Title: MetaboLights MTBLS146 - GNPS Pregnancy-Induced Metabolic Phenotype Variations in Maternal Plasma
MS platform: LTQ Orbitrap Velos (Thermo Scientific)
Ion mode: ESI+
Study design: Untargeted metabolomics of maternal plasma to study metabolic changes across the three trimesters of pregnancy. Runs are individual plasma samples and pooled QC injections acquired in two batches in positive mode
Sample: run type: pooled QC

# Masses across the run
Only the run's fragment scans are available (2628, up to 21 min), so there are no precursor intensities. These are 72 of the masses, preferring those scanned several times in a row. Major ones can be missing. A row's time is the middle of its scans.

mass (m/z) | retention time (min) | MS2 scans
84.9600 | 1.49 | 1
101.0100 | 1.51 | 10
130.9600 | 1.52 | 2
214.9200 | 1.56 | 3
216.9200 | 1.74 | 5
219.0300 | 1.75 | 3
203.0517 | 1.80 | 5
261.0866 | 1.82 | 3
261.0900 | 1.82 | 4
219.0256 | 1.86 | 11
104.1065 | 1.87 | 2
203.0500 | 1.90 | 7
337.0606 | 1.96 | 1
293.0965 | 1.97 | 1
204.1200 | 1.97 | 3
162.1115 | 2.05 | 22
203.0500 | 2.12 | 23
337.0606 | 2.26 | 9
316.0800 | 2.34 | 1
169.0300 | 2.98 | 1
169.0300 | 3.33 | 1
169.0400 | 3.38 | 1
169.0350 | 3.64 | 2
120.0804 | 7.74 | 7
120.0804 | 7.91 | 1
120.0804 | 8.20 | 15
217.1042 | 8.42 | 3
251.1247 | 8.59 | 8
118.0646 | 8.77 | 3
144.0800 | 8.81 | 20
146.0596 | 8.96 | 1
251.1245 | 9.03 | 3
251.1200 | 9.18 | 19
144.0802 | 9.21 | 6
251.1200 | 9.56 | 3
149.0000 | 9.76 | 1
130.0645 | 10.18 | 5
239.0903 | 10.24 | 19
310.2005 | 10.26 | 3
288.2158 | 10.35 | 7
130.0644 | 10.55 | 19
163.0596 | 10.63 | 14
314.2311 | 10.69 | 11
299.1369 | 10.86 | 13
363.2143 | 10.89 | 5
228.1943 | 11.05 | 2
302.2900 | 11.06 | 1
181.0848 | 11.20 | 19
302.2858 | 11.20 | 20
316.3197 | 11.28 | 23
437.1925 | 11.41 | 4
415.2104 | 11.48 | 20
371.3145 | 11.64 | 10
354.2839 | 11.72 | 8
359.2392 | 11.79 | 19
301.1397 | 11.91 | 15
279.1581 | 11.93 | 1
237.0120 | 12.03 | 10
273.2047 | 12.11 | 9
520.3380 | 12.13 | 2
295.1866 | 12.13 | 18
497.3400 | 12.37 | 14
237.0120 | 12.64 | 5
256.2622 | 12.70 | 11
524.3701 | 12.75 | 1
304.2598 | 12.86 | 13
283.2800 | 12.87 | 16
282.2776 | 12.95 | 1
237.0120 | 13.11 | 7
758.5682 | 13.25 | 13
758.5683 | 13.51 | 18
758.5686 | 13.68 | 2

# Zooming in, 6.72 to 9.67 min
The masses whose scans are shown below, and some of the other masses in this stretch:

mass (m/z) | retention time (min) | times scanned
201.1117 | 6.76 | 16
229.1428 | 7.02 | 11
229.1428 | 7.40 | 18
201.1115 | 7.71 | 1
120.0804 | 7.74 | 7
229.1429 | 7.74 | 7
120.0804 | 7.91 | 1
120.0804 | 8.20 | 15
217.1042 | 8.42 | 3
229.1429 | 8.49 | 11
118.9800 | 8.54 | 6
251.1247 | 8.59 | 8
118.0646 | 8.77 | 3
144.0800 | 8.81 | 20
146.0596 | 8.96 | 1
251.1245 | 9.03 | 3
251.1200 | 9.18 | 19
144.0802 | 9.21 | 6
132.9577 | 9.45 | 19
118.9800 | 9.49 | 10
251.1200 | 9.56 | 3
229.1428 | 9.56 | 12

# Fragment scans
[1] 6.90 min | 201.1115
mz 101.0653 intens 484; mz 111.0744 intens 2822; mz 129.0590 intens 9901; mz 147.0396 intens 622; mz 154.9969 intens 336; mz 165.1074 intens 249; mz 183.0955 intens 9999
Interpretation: Ion formula probably C10H17O4+. A better scan would help confirm this. Some main peaks are unassigned, so the spectrum may be mixed.

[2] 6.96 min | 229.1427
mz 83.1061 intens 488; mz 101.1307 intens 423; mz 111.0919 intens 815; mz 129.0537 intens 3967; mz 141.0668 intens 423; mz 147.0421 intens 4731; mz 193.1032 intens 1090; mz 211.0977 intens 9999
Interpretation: Ion formula probably C12H21O4+. A better scan would help confirm this. Some main peaks are unassigned, so the spectrum may be mixed.

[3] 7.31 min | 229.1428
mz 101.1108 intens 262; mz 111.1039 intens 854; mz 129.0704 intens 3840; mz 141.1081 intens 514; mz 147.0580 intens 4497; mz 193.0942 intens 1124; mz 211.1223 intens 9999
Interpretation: Composition C12H21O4+; not identified further. A better scan would help confirm this. Some main peaks are unassigned, so the spectrum may be mixed.

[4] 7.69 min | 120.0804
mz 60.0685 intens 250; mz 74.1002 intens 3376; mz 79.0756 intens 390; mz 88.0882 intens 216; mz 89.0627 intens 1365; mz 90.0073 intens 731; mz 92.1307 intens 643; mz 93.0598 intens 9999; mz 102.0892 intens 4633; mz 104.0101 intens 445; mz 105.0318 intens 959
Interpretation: Ion formula probably C8H10N+. A better scan would help confirm this. Some main peaks are unassigned, so the spectrum may be mixed.

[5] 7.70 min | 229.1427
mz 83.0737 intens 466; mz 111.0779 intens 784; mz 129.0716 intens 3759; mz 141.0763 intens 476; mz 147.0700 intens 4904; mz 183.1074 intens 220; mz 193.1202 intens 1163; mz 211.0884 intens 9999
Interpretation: Neutral losses: 2 H2O to 193.1202. Ion formula probably C12H21O4+. A better scan would help confirm this. Some main peaks are unassigned, so the spectrum may be mixed.

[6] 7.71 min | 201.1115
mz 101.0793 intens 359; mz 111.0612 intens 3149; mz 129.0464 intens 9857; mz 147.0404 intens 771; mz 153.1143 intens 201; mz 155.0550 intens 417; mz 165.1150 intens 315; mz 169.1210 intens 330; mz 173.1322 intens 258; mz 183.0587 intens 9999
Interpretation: Ion formula probably C10H17O4+. A better scan would help confirm this. Some main peaks are unassigned, so the spectrum may be mixed.

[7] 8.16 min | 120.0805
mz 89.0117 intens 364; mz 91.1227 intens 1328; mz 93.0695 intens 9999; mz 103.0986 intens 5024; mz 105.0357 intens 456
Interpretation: Composition C8H10N+; not identified further.

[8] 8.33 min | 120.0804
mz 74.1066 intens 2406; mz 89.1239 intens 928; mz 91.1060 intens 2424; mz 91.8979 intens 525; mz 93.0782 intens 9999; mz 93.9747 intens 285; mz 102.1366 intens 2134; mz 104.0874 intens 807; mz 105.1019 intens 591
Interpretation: Ion formula probably C8H10N+. A better scan would help confirm this. Some main peaks are unassigned, so the spectrum may be mixed.

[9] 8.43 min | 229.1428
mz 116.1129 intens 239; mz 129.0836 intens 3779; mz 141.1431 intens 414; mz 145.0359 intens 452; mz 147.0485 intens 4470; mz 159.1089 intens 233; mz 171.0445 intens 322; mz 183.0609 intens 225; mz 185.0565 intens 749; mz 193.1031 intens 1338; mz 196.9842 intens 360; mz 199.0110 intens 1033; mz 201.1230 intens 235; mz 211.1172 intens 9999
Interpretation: Ion formula probably C12H21O4+. A better scan would help confirm this. Some main peaks are unassigned, so the spectrum may be mixed.

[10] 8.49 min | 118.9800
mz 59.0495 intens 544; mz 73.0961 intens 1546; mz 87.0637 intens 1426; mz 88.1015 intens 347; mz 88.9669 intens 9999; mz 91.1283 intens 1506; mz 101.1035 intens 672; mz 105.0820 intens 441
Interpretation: Reads as inorganic or metal-containing ion. A better scan would help confirm this.

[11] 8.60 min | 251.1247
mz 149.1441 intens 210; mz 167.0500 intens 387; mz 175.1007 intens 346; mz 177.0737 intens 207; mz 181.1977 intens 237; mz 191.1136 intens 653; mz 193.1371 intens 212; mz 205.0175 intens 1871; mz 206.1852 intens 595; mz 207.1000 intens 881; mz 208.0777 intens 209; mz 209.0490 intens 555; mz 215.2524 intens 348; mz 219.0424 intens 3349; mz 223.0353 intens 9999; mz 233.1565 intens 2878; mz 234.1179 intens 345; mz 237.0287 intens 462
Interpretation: Ion formula probably C12H20NaO4+. Another ion of the same compound would help confirm this. Some main peaks are unassigned, so the spectrum may be mixed.

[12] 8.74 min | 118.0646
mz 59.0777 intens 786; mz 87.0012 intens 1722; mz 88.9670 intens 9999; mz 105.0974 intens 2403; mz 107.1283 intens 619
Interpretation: Ion formula probably C8H8N+. A better scan would help confirm this. Some main peaks are unassigned, so the spectrum may be mixed.

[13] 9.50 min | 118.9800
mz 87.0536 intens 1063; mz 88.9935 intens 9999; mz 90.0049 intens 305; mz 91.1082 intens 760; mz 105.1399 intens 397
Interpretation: Reads as inorganic or metal-containing ion. A better scan would help confirm this.

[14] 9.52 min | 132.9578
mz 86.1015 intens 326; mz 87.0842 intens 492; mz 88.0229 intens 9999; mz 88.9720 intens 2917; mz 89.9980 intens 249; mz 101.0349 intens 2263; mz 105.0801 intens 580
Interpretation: Reads as inorganic or metal-containing ion. A better scan would help confirm this.

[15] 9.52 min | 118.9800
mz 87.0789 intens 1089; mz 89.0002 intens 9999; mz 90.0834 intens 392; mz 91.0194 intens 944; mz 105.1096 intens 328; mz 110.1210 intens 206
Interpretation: Reads as inorganic or metal-containing ion. A better scan would help confirm this.

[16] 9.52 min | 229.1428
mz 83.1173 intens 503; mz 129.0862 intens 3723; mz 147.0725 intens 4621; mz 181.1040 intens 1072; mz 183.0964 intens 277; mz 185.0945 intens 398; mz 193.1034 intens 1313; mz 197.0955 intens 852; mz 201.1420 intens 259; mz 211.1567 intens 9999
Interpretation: Ion formula probably C12H21O4+. A better scan would help confirm this. Some main peaks are unassigned, so the spectrum may be mixed.

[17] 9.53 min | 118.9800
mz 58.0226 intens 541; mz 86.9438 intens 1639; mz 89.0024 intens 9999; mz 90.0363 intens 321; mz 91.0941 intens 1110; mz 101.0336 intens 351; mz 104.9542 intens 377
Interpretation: Reads as inorganic or metal-containing ion. A better scan would help confirm this.

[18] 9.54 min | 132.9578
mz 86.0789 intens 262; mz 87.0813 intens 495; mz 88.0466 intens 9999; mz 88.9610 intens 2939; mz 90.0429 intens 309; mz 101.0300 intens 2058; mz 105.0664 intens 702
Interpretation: Reads as inorganic or metal-containing ion. A better scan would help confirm this.

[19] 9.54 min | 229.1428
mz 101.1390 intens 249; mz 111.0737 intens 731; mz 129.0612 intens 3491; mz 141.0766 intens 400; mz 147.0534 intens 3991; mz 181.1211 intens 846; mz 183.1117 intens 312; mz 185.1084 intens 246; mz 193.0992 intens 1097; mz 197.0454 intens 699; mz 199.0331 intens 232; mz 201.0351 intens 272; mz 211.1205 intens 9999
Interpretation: Composition C12H21O4+; not identified further. A better scan would help confirm this. Some main peaks are unassigned, so the spectrum may be mixed.

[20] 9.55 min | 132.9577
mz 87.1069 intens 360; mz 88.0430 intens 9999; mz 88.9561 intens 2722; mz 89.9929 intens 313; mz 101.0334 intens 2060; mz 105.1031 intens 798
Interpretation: Reads as inorganic or metal-containing ion. A better scan would help confirm this.

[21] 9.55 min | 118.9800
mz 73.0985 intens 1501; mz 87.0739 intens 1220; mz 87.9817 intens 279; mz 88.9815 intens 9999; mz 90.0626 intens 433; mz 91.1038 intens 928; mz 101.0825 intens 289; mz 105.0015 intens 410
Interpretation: Reads as inorganic or metal-containing ion. A better scan would help confirm this.

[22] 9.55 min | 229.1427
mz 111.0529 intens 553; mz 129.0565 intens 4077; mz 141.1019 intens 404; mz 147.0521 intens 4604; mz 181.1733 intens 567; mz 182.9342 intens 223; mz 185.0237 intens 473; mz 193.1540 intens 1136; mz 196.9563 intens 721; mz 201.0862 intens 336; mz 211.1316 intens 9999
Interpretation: Neutral losses: H2O to 211.1316. Likely formula C12H20O4 ([M+H]+, ion C12H21O4+). A better scan would help confirm this.

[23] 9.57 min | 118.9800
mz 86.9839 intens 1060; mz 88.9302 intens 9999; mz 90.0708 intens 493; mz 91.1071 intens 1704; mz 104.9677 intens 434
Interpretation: Reads as inorganic or metal-containing ion. A better scan would help confirm this.

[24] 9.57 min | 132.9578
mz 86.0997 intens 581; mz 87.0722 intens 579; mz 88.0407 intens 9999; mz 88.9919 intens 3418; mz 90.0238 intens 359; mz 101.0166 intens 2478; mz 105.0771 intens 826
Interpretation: Reads as inorganic or metal-containing ion. A better scan would help confirm this.

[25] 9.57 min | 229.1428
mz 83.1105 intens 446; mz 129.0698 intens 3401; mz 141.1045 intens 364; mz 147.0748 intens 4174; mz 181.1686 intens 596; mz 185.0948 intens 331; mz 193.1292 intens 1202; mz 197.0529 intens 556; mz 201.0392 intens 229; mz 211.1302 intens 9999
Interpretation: Likely formula C12H20O4 ([M+H]+, ion C12H21O4+).

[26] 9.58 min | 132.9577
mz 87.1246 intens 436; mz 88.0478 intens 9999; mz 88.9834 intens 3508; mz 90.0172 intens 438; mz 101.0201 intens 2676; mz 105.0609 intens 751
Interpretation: Reads as inorganic or metal-containing ion. A better scan would help confirm this.

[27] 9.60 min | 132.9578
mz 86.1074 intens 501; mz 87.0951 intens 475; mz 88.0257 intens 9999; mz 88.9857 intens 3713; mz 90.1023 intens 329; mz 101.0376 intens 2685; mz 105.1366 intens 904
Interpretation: Reads as inorganic or metal-containing ion. A better scan would help confirm this.

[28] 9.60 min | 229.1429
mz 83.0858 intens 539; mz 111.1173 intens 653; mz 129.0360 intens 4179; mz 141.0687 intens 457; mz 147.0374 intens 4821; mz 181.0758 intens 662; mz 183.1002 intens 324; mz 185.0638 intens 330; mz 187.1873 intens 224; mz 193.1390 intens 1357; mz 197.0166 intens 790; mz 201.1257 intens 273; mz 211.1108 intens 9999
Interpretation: Ion formula probably C12H21O4+. A better scan would help confirm this. Some main peaks are unassigned, so the spectrum may be mixed.

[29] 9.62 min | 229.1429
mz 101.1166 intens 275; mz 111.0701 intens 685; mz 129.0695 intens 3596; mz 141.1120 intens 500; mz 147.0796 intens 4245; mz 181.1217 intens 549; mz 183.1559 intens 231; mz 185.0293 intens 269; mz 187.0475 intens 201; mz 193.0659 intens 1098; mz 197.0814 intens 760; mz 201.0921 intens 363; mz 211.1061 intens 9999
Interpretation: Ion formula probably C12H21O4+. A better scan would help confirm this. Some main peaks are unassigned, so the spectrum may be mixed.

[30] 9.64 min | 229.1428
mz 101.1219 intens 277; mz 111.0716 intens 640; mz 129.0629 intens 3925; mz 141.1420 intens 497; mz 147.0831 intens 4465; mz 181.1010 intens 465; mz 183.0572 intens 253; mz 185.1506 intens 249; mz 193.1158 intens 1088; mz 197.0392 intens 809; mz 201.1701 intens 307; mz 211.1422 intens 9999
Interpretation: Ion formula probably C12H21O4+. A better scan would help confirm this. Some main peaks are unassigned, so the spectrum may be mixed.

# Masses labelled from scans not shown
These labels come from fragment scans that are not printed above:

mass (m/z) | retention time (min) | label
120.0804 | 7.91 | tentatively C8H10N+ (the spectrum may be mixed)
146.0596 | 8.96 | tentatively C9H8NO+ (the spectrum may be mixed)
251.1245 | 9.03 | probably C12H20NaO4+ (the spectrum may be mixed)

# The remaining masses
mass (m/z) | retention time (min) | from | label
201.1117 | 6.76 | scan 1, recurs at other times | tentatively C10H17O4+ (the spectrum may be mixed) (perhaps background, or a peak's tail)
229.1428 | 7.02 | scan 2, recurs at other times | tentatively C12H21O4+ (the spectrum may be mixed) (perhaps background, or a peak's tail)
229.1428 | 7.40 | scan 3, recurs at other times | probably C12H21O4+ (the spectrum may be mixed) (perhaps background, or a peak's tail)
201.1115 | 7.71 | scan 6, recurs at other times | tentatively C10H17O4+ (the spectrum may be mixed) (perhaps background, or a peak's tail)
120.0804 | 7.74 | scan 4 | tentatively C8H10N+ (the spectrum may be mixed)
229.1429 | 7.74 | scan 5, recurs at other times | tentatively C12H21O4+ (the spectrum may be mixed) (perhaps background, or a peak's tail)
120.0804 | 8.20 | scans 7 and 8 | C8H10N+
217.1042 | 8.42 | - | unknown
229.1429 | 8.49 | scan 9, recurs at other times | tentatively C12H21O4+ (the spectrum may be mixed) (perhaps background, or a peak's tail)
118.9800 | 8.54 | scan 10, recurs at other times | probably an inorganic or metal-containing ion (perhaps background, or a peak's tail)
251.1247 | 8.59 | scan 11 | tentatively C12H20NaO4+ (the spectrum may be mixed)
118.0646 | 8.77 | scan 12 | tentatively C8H8N+ (the spectrum may be mixed)
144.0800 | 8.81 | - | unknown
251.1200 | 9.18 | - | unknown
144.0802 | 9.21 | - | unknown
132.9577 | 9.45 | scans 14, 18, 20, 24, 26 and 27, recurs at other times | probably an inorganic or metal-containing ion (perhaps background, or a peak's tail)
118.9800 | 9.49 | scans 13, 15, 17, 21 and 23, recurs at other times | probably an inorganic or metal-containing ion (perhaps background, or a peak's tail)
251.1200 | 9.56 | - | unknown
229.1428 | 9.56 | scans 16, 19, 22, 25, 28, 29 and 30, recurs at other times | probably C12H20O4 [M+H]+ (perhaps background, or a peak's tail)